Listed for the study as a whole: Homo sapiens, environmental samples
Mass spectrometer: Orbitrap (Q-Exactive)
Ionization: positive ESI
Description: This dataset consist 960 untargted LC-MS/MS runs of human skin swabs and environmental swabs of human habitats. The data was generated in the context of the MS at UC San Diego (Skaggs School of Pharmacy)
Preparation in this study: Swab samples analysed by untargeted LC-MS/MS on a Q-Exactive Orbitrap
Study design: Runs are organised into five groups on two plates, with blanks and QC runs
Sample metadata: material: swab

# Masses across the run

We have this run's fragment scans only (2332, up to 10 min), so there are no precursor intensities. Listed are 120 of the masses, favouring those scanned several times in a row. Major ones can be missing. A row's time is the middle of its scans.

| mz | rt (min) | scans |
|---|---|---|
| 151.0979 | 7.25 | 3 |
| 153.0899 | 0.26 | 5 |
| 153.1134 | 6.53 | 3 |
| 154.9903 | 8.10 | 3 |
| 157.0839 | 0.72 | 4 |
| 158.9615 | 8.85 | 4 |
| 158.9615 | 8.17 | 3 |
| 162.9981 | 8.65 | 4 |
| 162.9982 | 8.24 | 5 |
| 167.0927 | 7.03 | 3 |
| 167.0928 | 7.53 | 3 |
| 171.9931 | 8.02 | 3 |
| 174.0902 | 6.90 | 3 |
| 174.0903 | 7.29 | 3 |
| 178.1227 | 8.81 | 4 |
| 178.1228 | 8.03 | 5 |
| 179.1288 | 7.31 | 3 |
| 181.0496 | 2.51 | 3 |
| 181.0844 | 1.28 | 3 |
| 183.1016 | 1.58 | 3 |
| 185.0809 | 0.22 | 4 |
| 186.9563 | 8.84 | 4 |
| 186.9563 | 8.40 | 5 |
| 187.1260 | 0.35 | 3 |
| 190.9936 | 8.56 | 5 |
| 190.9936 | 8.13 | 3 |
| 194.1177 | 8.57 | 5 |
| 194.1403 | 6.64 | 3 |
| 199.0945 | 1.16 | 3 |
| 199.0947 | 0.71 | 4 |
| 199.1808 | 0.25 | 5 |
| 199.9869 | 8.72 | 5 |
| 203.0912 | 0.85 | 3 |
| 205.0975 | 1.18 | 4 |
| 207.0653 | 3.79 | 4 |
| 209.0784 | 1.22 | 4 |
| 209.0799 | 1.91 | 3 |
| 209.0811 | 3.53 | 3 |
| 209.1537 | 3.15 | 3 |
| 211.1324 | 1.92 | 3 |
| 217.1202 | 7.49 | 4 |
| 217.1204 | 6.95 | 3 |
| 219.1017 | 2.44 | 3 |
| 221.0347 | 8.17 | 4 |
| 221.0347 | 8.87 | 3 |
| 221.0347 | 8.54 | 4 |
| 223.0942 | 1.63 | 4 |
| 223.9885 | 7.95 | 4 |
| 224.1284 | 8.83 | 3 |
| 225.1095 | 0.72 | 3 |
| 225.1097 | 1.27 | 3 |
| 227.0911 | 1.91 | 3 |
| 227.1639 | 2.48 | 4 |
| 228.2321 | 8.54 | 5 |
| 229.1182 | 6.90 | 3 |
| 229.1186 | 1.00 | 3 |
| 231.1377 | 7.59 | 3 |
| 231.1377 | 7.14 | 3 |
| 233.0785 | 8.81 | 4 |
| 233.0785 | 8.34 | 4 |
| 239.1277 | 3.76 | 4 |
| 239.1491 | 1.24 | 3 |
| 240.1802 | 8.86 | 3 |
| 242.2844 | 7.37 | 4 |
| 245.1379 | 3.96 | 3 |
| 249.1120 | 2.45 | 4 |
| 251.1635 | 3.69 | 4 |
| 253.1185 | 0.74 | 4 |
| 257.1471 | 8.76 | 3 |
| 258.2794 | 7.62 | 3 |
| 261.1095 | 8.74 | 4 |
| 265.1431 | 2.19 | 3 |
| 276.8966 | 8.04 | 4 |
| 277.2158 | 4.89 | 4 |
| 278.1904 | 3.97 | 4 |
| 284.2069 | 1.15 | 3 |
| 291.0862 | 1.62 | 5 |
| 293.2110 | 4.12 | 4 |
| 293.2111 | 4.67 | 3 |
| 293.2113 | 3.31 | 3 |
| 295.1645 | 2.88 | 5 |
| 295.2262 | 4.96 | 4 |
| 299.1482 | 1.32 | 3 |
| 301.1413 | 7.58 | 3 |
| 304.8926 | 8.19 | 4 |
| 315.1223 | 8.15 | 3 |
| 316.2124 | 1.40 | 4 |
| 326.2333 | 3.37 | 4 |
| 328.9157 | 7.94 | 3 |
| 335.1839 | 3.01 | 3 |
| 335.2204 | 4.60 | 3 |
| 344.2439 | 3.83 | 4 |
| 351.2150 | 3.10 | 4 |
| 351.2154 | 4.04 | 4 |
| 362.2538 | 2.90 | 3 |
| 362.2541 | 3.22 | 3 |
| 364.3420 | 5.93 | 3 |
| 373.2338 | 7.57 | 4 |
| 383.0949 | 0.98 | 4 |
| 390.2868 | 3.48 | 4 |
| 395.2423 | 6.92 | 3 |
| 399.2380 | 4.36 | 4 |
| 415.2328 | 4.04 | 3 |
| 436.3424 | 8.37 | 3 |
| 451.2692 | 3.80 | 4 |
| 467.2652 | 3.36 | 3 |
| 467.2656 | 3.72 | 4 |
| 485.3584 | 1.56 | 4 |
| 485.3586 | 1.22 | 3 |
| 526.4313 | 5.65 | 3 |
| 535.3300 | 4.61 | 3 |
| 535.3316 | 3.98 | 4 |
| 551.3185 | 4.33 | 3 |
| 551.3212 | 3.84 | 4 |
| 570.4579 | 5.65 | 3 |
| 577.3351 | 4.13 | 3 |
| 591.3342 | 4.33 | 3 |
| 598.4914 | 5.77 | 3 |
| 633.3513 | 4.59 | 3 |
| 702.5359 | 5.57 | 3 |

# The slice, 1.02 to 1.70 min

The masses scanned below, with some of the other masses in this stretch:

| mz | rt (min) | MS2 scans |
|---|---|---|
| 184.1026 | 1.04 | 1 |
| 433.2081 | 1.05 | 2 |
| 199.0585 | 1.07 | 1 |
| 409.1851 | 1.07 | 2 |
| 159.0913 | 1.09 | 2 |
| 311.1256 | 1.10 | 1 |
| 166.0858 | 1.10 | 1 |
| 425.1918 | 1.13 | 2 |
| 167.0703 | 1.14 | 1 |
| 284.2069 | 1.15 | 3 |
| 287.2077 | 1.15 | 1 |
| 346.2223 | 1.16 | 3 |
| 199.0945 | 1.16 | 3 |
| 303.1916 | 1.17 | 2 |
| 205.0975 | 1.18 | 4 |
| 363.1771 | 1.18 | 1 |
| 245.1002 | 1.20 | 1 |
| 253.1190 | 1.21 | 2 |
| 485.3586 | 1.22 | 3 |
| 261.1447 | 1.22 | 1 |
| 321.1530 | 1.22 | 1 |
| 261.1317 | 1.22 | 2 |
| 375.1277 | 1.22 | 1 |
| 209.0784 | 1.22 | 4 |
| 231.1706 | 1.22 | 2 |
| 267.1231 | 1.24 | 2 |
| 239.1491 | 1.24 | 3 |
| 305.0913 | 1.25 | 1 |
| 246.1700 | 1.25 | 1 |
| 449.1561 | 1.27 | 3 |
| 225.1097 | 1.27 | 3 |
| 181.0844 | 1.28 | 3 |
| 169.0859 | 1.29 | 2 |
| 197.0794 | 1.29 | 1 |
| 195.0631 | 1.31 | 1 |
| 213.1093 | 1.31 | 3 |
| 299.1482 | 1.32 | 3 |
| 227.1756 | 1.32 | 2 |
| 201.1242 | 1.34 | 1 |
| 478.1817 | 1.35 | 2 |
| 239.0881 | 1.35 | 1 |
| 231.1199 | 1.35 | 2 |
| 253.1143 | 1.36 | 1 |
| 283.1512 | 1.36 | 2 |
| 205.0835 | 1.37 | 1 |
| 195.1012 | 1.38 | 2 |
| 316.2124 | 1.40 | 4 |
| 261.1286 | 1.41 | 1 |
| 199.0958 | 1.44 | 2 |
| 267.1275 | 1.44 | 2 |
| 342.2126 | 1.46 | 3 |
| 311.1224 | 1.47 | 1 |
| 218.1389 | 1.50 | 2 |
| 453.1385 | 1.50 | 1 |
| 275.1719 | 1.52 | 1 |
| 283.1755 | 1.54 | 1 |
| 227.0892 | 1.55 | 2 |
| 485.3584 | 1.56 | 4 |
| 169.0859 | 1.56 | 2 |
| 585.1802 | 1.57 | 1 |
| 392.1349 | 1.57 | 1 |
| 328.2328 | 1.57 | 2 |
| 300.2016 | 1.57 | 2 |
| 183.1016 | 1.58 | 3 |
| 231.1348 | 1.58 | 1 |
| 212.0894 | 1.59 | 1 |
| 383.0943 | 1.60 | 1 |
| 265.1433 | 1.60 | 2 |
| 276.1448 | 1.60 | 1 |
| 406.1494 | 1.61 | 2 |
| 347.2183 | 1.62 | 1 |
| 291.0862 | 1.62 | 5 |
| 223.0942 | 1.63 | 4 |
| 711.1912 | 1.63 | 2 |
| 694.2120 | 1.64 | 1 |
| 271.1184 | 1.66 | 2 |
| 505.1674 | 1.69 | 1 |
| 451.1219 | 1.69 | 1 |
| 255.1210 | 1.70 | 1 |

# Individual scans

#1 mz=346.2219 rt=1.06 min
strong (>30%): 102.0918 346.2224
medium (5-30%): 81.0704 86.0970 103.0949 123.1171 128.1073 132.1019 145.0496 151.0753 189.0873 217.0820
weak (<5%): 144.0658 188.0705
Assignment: C17H32NO6+; most likely C17H31NO6 as [M+H]+. No structure assigned. This scan alone may not settle the call.
Peak formulas, by exact mass:
81.0704: C6H9+
86.0970: C5H12N+
102.0918: C5H12NO+
123.1171: C9H15+
128.1073: C7H14NO+
132.1019: C6H14NO2+
144.0658: C6H10NO3+
145.0496: C6H9O4+
151.0753: C9H11O2+
188.0705: C11H10NO2+
346.2224: C17H32NO6+ precursor
Chance of each structure for C17H31NO6 [M+H]+:
14% CC1(C)CC(OC(=O)CCC(=O)OCCO)CC(C)(C)N1CCO (in silico)
5% CC1(C)CC(OCCOC(=O)CCC(=O)O)CC(C)(C)N1CCO (in silico)
81% other

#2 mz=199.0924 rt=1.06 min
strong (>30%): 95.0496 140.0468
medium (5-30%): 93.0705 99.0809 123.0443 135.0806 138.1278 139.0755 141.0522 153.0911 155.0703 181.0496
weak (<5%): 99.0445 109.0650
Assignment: Small ions: 99.0809 C6H11O+, 95.0496 C6H7O+, 93.0705 C7H9+. Formula: undetermined. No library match.

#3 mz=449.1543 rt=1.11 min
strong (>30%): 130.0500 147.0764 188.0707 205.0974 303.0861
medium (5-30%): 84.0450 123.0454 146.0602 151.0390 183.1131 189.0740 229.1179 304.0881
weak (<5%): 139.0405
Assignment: C21H25N2O9+; most likely C21H24N2O9 as [M+H]+. No structure assigned.
Peak formulas, by exact mass:
84.0450: C4H6NO+
130.0500: C5H8NO3+
146.0602: C9H8NO+
147.0764: C5H11N2O3+
151.0390: C8H7O3+
183.1131: C9H15N2O2+
188.0707: C11H10NO2+
205.0974: C11H13N2O2+
229.1179: C10H17N2O4+
303.0861: C16H15O6+
Chance of each structure for C21H24N2O9 [M+H]+:
15% NC(=O)CCC(NCc1c(O)cc(O)c2c1OC(c1ccc(O)c(O)c1)C(O)C2)C(=O)O (in silico)
85% other

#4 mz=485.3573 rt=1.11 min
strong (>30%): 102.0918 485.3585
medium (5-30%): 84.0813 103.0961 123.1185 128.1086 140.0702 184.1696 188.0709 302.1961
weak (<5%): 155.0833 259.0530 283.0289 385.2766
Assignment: Tentatively CC1(C)CC(OC(=O)CCC(=O)OC2CC(C)(C)N(CCO)C(C)(C)C2)CC(C)(C)N1CCO (C26H48N2O6, [M+H]+).
Peak formulas, by exact mass:
84.0813: C5H10N+
102.0918: C5H12NO+
140.0702: C7H10NO2+
184.1696: C11H22NO+
188.0709: C11H10NO2+
302.1961: C15H28NO5+
485.3585: C26H49N2O6+ precursor
Chance of each structure for C26H48N2O6 [M+H]+:
70% CC1(C)CC(OC(=O)CCC(=O)OC2CC(C)(C)N(CCO)C(C)(C)C2)CC(C)(C)N1CCO
4% CCON1C(C)(C)CC(OC(=O)CCC(=O)OC2CC(C)(C)N(OCC)C(C)(C)C2)CC1(C)C
26% other

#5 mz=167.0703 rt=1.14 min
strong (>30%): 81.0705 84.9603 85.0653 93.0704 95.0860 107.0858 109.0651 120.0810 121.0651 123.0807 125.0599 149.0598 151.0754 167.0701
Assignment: Neutral losses: H2O to 149.0598, C2H2O to 125.0599, CH2O2 to 121.0651, C3H2O3 to 81.0705. Small ions: 109.0651 C7H9O+, 107.0858 C8H11+, 95.0860 C7H11+, 93.0704 C7H9+, 85.0653 C5H9O+, 81.0705 C6H9+. Formula: undetermined. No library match.

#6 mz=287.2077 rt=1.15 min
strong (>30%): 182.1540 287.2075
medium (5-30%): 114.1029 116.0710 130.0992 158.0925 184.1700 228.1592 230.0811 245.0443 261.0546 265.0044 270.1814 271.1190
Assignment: Neutral losses: NH3 to 270.1814. Small ions: 158.0925 C6H12N3O2+, 116.0710 C5H10NO2+. Formula: undetermined. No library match.

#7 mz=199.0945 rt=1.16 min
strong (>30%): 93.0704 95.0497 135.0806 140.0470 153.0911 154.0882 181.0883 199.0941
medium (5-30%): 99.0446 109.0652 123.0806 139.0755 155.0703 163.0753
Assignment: Best ion formula, uncertain: C8H16NaO4+. This ion alone may not settle the call.

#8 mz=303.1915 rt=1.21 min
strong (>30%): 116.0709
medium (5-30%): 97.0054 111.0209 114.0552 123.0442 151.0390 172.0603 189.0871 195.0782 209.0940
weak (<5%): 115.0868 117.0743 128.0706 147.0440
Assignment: C14H27N2O5+; most likely C14H26N2O5 as [M+H]+. No structure assigned. This scan alone may not settle the call.
Peak formulas, by exact mass:
114.0552: C5H8NO2+
115.0868: C5H11N2O+
116.0709: C5H10NO2+
123.0442: C7H7O2+
128.0706: C6H10NO2+
147.0440: C9H7O2+
151.0390: C8H7O3+
172.0603: C7H10NO4+
189.0871: C7H13N2O4+
Chance of each structure for C14H26N2O5 [M+H]+:
21% 9-[[(1S)-4-amino-1-carboxybutyl]amino]-9-oxononanoic acid, NCCCC(NC(=O)CCCCCCCC(=O)O)C(=O)O
79% other

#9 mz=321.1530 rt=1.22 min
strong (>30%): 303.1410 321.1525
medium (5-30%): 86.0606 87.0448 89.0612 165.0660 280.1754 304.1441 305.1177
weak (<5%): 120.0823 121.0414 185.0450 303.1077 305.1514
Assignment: Small ions: 87.0448 C4H7O2+, 86.0606 C4H8NO+. Formula: undetermined. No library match.

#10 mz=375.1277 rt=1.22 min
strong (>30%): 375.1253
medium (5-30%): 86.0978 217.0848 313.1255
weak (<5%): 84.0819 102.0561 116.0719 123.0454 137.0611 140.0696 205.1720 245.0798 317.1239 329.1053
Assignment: Small ions: 102.0561 C4H8NO2+. Formula: undetermined. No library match.

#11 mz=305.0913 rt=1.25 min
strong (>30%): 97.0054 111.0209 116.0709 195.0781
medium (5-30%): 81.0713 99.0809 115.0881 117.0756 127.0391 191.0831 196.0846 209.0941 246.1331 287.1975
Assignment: Best ion formula, uncertain: C9H23O7P2+. Class: Organic phosphonic acids and derivatives.
Peak formulas, by exact mass:
97.0054: CH6O3P+
99.0809: C6H11O+
111.0209: C2H8O3P+
127.0391: C6H7O3+
191.0831: C8H16O3P+
195.0781: C7H16O4P+
209.0941: C8H18O4P+ loss of CH5O3P

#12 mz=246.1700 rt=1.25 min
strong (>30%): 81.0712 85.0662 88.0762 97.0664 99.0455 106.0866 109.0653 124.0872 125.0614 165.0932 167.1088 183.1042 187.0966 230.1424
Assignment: Best ion formula, uncertain: C12H24NO4+.

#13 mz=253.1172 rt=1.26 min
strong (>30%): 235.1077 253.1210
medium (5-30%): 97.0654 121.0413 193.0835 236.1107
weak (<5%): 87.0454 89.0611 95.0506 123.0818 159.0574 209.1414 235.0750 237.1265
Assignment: Neutral losses: H2O to 235.1077. Ranked ion formulas (unconfirmed): C12H17N2O4+, score 0.66. The first would be C12H16N2O4 as [M+H]+. If C12H17N2O4+: fragments: 235.1077 C12H15N2O3+, 97.0654 C6H9O+. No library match.

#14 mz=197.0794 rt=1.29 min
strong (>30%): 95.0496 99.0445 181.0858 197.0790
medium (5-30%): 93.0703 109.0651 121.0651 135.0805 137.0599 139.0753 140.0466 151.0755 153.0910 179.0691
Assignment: Best ion formula, uncertain: C8H14NaO4+. This scan alone may not settle the call.
Peak formulas, by exact mass:
93.0703: C7H9+
95.0496: C6H7O+
99.0445: C5H7O2+ loss of C3H7NaO2
109.0651: C7H9O+
121.0651: C8H9O+
137.0599: C8H9O2+
139.0753: C8H11O2+
179.0691: C8H12NaO3+ loss of H2O
197.0790: C8H14NaO4+ precursor

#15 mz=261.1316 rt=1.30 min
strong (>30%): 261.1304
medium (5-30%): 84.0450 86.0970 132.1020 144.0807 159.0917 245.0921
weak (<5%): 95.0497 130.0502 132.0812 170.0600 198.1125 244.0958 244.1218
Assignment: Small ions: 132.0812 C9H10N+, 95.0497 C6H7O+, 86.0970 C5H12N+, 84.0450 C4H6NO+. Possible markers: 86.0970 (leucine or isoleucine immonium), 84.0450 (glutamate or glutamine fragment). Formula: undetermined. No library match.

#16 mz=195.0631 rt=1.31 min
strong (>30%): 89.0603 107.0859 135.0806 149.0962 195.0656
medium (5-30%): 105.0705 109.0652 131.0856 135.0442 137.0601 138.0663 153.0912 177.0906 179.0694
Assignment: C10H11O4+; most likely C10H10O4 as [M+H]+. No structure assigned.

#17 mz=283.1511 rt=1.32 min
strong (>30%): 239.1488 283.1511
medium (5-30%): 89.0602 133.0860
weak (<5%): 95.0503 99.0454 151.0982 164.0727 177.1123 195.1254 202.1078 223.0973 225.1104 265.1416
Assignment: Best ion formula, uncertain: C13H24NaO5+. This scan alone may not settle the call.
Peak formulas, by exact mass:
89.0602: C4H9O2+
95.0503: C6H7O+
133.0860: C6H13O3+
177.1123: C8H17O4+
225.1104: C10H18NaO4+ loss of C3H6O
265.1416: C13H22NaO4+ loss of H2O
283.1511: C13H24NaO5+ precursor

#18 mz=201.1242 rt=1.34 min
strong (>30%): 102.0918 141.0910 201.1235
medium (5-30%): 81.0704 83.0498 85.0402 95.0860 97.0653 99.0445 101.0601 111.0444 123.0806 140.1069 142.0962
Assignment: C9H17N2O3+; most likely C9H16N2O3 as [M+H]+. No structure assigned.
Peak formulas, by exact mass:
81.0704: C6H9+
83.0498: C5H7O+
85.0402: C3H5N2O+
95.0860: C7H11+
97.0653: C6H9O+
99.0445: C5H7O2+
101.0601: C5H9O2+
102.0918: C5H12NO+ loss of C4H5NO2
111.0444: C6H7O2+ loss of C3H10N2O
140.1069: C8H14NO+ loss of CH3NO2
141.0910: C8H13O2+ loss of CH4N2O
201.1235: C9H17N2O3+ precursor

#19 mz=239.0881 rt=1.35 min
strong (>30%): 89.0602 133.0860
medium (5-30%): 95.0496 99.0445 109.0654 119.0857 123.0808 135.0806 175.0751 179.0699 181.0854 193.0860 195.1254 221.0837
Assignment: Small ions: 109.0654 C7H9O+, 99.0445 C5H7O2+, 95.0496 C6H7O+, 89.0602 C4H9O2+. Possible markers: 89.0602 (polyethylene glycol unit). Ranked ion formulas (unconfirmed): C7H15N2O7+, score 0.18. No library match.

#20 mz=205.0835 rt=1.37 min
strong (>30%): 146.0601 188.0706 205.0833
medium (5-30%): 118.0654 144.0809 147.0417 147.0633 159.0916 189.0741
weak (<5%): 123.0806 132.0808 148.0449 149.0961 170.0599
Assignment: Best ion formula, uncertain: C10H14NaO3+. Much of the strong signal is not assigned to this ion.

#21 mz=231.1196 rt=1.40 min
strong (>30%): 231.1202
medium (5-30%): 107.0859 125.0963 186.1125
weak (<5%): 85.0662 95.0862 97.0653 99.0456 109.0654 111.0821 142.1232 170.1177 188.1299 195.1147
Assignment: Small ions: 107.0859 C8H11+, 95.0862 C7H11+. Formula: undetermined. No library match.

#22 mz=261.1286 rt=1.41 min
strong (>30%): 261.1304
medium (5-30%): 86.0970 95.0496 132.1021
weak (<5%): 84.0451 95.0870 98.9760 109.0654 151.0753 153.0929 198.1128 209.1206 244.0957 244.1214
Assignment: Small ions: 109.0654 C7H9O+, 95.0496 C6H7O+, 86.0970 C5H12N+, 84.0451 C4H6NO+. Possible markers: 86.0970 (leucine or isoleucine immonium), 84.0451 (glutamate or glutamine fragment). Formula: undetermined. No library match.

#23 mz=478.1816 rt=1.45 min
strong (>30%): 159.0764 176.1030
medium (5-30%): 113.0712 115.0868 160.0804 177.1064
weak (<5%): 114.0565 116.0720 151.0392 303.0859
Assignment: Small ions: 159.0764 C6H11N2O3+, 115.0868 C5H11N2O+, 113.0712 C5H9N2O+. Formula: undetermined. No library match.

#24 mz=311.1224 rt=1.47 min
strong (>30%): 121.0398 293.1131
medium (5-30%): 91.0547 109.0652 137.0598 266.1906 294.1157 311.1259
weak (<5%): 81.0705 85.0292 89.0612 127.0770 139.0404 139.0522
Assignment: Neutral losses: H2O to 293.1131. Ranked ion formulas (unconfirmed): C14H19N2O6+, score 0.56. The first would be C14H18N2O6 as [M+H]+. If C14H19N2O6+: assigned ions: 293.1131 C14H17N2O5+, 137.0598 C8H9O2+, 121.0398 C6H5N2O+, 109.0652 C7H9O+, 91.0547 C7H7+, 85.0292 C4H5O2+, 81.0705 C6H9+. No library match.

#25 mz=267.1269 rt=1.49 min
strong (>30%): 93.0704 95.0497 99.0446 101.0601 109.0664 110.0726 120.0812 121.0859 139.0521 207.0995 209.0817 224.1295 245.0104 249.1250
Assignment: Small ions: 121.0859 C5H13O3+, 120.0812 C8H10N+, 101.0601 C5H9O2+, 95.0497 C6H7O+, 93.0704 C7H9+. Possible markers: 120.0812 (phenylalanine immonium). Formula: undetermined. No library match.

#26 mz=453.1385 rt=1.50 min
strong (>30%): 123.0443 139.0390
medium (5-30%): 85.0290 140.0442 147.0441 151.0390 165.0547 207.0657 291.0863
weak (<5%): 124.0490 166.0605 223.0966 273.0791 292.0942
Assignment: Tentatively Catechin 7-O-glucopyranoside, OCC1OC(Oc2cc(O)c3c(c2)OC(c2ccc(O)c(O)c2)C(O)C3)C(O)C(O)C1O or a related isomer (C21H24O11, [M+H]+). Class: Flavonoids.
Peak formulas, by exact mass:
85.0290: C4H5O2+
123.0443: C7H7O2+
139.0390: C7H7O3+
147.0441: C9H7O2+
151.0390: C8H7O3+
165.0547: C9H9O3+
207.0657: C11H11O4+
291.0863: C15H15O6+

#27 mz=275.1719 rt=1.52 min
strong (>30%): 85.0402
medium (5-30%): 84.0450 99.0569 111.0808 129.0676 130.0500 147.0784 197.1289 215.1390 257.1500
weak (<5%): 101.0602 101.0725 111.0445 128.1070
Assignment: Small ions: 130.0500 C5H8NO3+, 111.0808 C7H11O+, 85.0402 C3H5N2O+, 84.0450 C4H6NO+. Formula: undetermined. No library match.

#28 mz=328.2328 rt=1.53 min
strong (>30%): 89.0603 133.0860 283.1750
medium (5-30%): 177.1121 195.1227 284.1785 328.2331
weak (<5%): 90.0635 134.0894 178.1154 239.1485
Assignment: Tentatively CCOCCOCCOCCOCCOCCOCCO (C14H30O7, [M+NH4]+). Class: Organooxygen compounds.
Peak formulas, by exact mass:
89.0603: C4H9O2+
133.0860: C6H13O3+
177.1121: C8H17O4+
195.1227: C8H19O5+
239.1485: C10H23O6+ loss of C4H11NO
283.1750: C12H27O7+ loss of C2H7N
328.2331: C14H34NO7+ precursor
Chance of each structure for C14H30O7 [M+NH4]+:
62% CCOCCOCCOCCOCCOCCOCCO
38% other

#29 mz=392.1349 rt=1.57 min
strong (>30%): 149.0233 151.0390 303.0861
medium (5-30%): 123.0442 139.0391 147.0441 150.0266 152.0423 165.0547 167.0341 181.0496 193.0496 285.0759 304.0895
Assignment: C19H22NO8+; most likely C19H18O8 as [M+NH4]+. No structure assigned.
Peak formulas, by exact mass:
123.0442: C7H7O2+
139.0391: C7H7O3+
147.0441: C9H7O2+
149.0233: C8H5O3+
151.0390: C8H7O3+
165.0547: C9H9O3+
167.0341: C8H7O4+
181.0496: C9H9O4+
193.0496: C10H9O4+
285.0759: C16H13O5+
303.0861: C16H15O6+ loss of C3H7NO2

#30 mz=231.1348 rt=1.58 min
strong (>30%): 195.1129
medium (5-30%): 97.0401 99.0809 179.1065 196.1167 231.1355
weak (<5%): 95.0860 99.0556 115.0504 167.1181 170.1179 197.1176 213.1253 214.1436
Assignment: Neutral losses: 2 H2O to 195.1129. Ranked ion formulas (unconfirmed): C10H19N2O4+, score 0.65. The first would be C10H18N2O4 as [M+H]+. If C10H19N2O4+: assigned ions: 195.1129 C10H15N2O2+, 99.0809 C6H11O+, 97.0401 C4H5N2O+. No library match.

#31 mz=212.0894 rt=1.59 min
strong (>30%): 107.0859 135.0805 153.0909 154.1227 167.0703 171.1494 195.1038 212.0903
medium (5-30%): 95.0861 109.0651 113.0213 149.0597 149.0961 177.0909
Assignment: Best ion formula, uncertain: C8H15NNaO4+. This ion alone may not settle the call. Much of the strong signal is not assigned to this ion.

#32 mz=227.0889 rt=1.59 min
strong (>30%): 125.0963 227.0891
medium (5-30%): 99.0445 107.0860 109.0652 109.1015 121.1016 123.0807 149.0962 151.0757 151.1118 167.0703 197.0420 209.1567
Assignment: Small ions: 99.0445 C5H7O2+. Formula: undetermined. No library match.

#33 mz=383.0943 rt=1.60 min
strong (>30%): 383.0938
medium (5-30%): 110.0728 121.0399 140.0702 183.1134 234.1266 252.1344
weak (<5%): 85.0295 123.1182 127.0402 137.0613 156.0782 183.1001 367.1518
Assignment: Ion formula C15H20NaO10+; adduct and structure open. This scan alone may not settle the call.

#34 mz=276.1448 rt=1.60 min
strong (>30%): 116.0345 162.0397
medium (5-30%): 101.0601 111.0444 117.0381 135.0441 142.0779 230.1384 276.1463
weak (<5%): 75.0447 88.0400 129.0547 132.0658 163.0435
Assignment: Best ion formula, uncertain: C12H22NO6+.
Peak formulas, by exact mass:
88.0400: C3H6NO2+
101.0601: C5H9O2+
111.0444: C6H7O2+
116.0345: C4H6NO3+
129.0547: C6H9O3+
135.0441: C8H7O2+
162.0397: C5H8NO5+
230.1384: C11H20NO4+ loss of CH2O2
276.1463: C12H22NO6+ precursor

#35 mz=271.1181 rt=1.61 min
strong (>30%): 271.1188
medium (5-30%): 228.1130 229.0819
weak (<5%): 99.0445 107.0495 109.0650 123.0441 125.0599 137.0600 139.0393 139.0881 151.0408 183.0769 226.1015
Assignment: Neutral losses: HNCO to 228.1130, C6H10O4 to 125.0599, C6H10O5 to 109.0650. Small ions: 139.0393 C7H7O3+, 107.0495 C7H7O+, 99.0445 C5H7O2+. Formula: undetermined. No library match.

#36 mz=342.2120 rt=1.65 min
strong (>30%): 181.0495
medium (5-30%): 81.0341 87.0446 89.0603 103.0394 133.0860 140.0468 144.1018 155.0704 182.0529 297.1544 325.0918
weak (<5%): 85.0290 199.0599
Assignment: Best ion formula, uncertain: C14H32NO8+.
Peak formulas, by exact mass:
81.0341: C5H5O+
85.0290: C4H5O2+
87.0446: C4H7O2+
89.0603: C4H9O2+
103.0394: C4H7O3+
133.0860: C6H13O3+
155.0704: C8H11O3+
181.0495: C9H9O4+
297.1544: C12H25O8+ loss of C2H7N

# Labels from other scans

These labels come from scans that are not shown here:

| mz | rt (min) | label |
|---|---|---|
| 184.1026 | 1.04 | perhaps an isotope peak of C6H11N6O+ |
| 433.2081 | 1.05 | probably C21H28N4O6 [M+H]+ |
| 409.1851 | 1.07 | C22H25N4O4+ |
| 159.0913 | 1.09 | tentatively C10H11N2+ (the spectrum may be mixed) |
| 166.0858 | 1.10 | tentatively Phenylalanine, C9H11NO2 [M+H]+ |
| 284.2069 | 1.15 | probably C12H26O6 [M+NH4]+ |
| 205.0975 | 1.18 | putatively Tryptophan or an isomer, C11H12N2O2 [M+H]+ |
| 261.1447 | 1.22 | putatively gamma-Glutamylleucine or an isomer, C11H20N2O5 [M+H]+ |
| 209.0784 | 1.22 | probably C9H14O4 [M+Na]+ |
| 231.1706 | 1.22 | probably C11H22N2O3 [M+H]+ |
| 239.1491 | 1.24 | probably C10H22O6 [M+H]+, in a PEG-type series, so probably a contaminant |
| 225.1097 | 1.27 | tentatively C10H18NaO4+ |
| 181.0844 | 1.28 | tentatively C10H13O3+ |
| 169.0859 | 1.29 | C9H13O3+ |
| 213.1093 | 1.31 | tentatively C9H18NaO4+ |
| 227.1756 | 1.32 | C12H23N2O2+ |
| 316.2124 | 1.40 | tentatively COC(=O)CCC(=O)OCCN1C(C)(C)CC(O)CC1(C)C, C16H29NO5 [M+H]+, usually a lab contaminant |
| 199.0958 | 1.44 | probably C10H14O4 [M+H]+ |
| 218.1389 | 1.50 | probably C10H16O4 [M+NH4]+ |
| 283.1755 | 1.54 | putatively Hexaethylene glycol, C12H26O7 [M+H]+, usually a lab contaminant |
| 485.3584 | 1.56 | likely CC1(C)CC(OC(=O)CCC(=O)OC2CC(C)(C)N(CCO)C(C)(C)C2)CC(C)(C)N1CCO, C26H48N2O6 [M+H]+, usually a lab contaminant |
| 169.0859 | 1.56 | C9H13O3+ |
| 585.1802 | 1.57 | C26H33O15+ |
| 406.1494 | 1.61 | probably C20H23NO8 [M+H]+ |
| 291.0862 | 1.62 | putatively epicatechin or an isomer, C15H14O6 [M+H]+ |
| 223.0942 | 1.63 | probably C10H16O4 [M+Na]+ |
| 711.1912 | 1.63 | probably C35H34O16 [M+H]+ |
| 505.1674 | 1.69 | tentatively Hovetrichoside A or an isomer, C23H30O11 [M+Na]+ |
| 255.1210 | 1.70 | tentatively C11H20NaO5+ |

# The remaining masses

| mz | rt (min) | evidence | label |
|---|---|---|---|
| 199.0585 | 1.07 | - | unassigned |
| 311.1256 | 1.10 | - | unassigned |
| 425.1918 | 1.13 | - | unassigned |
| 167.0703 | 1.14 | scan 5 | unassigned |
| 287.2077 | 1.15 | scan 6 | unassigned |
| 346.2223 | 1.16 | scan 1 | probably C17H31NO6 [M+H]+ |
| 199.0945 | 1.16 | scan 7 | tentatively C8H16NaO4+ |
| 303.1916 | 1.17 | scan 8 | probably C14H26N2O5 [M+H]+ |
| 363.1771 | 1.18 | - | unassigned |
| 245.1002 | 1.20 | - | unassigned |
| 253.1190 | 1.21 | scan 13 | unassigned |
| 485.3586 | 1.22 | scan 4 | tentatively CC1(C)CC(OC(=O)CCC(=O)OC2CC(C)(C)N(CCO)C(C)(C)C2)CC(C)(C)N1CCO, C26H48N2O6 [M+H]+, usually a lab contaminant |
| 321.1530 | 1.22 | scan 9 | unassigned |
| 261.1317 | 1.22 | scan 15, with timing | probably [M+Na]+ of the molecule that gives 239.1491 (C10H22O6), in a PEG-type series, so probably a contaminant |
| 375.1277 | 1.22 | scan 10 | unassigned |
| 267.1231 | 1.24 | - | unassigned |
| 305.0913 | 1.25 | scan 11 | tentatively C9H23O7P2+ |
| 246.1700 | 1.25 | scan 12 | tentatively C12H24NO4+ |
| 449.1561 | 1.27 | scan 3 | probably C21H24N2O9 [M+H]+ |
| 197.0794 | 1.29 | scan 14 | tentatively C8H14NaO4+ |
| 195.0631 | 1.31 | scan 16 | probably C10H10O4 [M+H]+ |
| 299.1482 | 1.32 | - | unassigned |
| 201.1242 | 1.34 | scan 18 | probably C9H16N2O3 [M+H]+ |
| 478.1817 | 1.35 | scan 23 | unassigned |
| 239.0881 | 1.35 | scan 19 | unassigned |
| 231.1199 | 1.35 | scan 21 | unassigned |
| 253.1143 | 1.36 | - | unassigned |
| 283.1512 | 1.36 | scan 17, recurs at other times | tentatively C13H24NaO5+ (perhaps background, or a peak's tail) |
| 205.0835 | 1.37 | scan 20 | tentatively C10H14NaO3+ (the spectrum may be mixed) |
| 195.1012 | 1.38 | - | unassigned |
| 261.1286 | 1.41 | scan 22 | unassigned |
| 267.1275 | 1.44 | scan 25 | unassigned |
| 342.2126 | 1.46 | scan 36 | tentatively C14H32NO8+ |
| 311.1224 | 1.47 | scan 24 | unassigned |
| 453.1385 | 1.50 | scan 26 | tentatively Catechin 7-O-glucopyranoside or an isomer, C21H24O11 [M+H]+ |
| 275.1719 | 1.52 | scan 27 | unassigned |
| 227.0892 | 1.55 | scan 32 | unassigned |
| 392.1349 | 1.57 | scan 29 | probably C19H18O8 [M+NH4]+ |
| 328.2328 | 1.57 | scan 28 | tentatively CCOCCOCCOCCOCCOCCOCCO, C14H30O7 [M+NH4]+, usually a lab contaminant |
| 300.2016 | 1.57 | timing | probably [M+NH4]+ of the molecule that gives 283.1755 (putatively Hexaethylene glycol), usually a lab contaminant |
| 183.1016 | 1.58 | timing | probably [M+H-H2O]+ of the molecule that gives 218.1389 (C10H16O4) |
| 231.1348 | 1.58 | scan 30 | unassigned |
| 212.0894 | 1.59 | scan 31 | tentatively C8H15NNaO4+ (the spectrum may be mixed) |
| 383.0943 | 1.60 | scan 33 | probably C15H20NaO10+ |
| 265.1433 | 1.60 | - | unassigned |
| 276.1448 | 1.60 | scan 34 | tentatively C12H22NO6+ |
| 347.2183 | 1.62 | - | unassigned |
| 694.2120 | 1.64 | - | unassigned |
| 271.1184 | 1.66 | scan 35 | unassigned |
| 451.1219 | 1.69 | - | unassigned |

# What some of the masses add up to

- At 1.24 min, 2 masses probably come from one molecule, C10H22O6, in a PEG-type series, so probably a contaminant: 239.1491 [M+H]+ and 261.1317 [M+Na]+.
- At 1.50 min, 2 masses probably come from one molecule, C10H16O4: 218.1389 [M+NH4]+ and 183.1016 [M+H-H2O]+.
- At 1.54 min, 2 masses probably come from one molecule, putatively Hexaethylene glycol (C12H26O7), usually a lab contaminant: 283.1755 [M+H]+ and 300.2016 [M+NH4]+.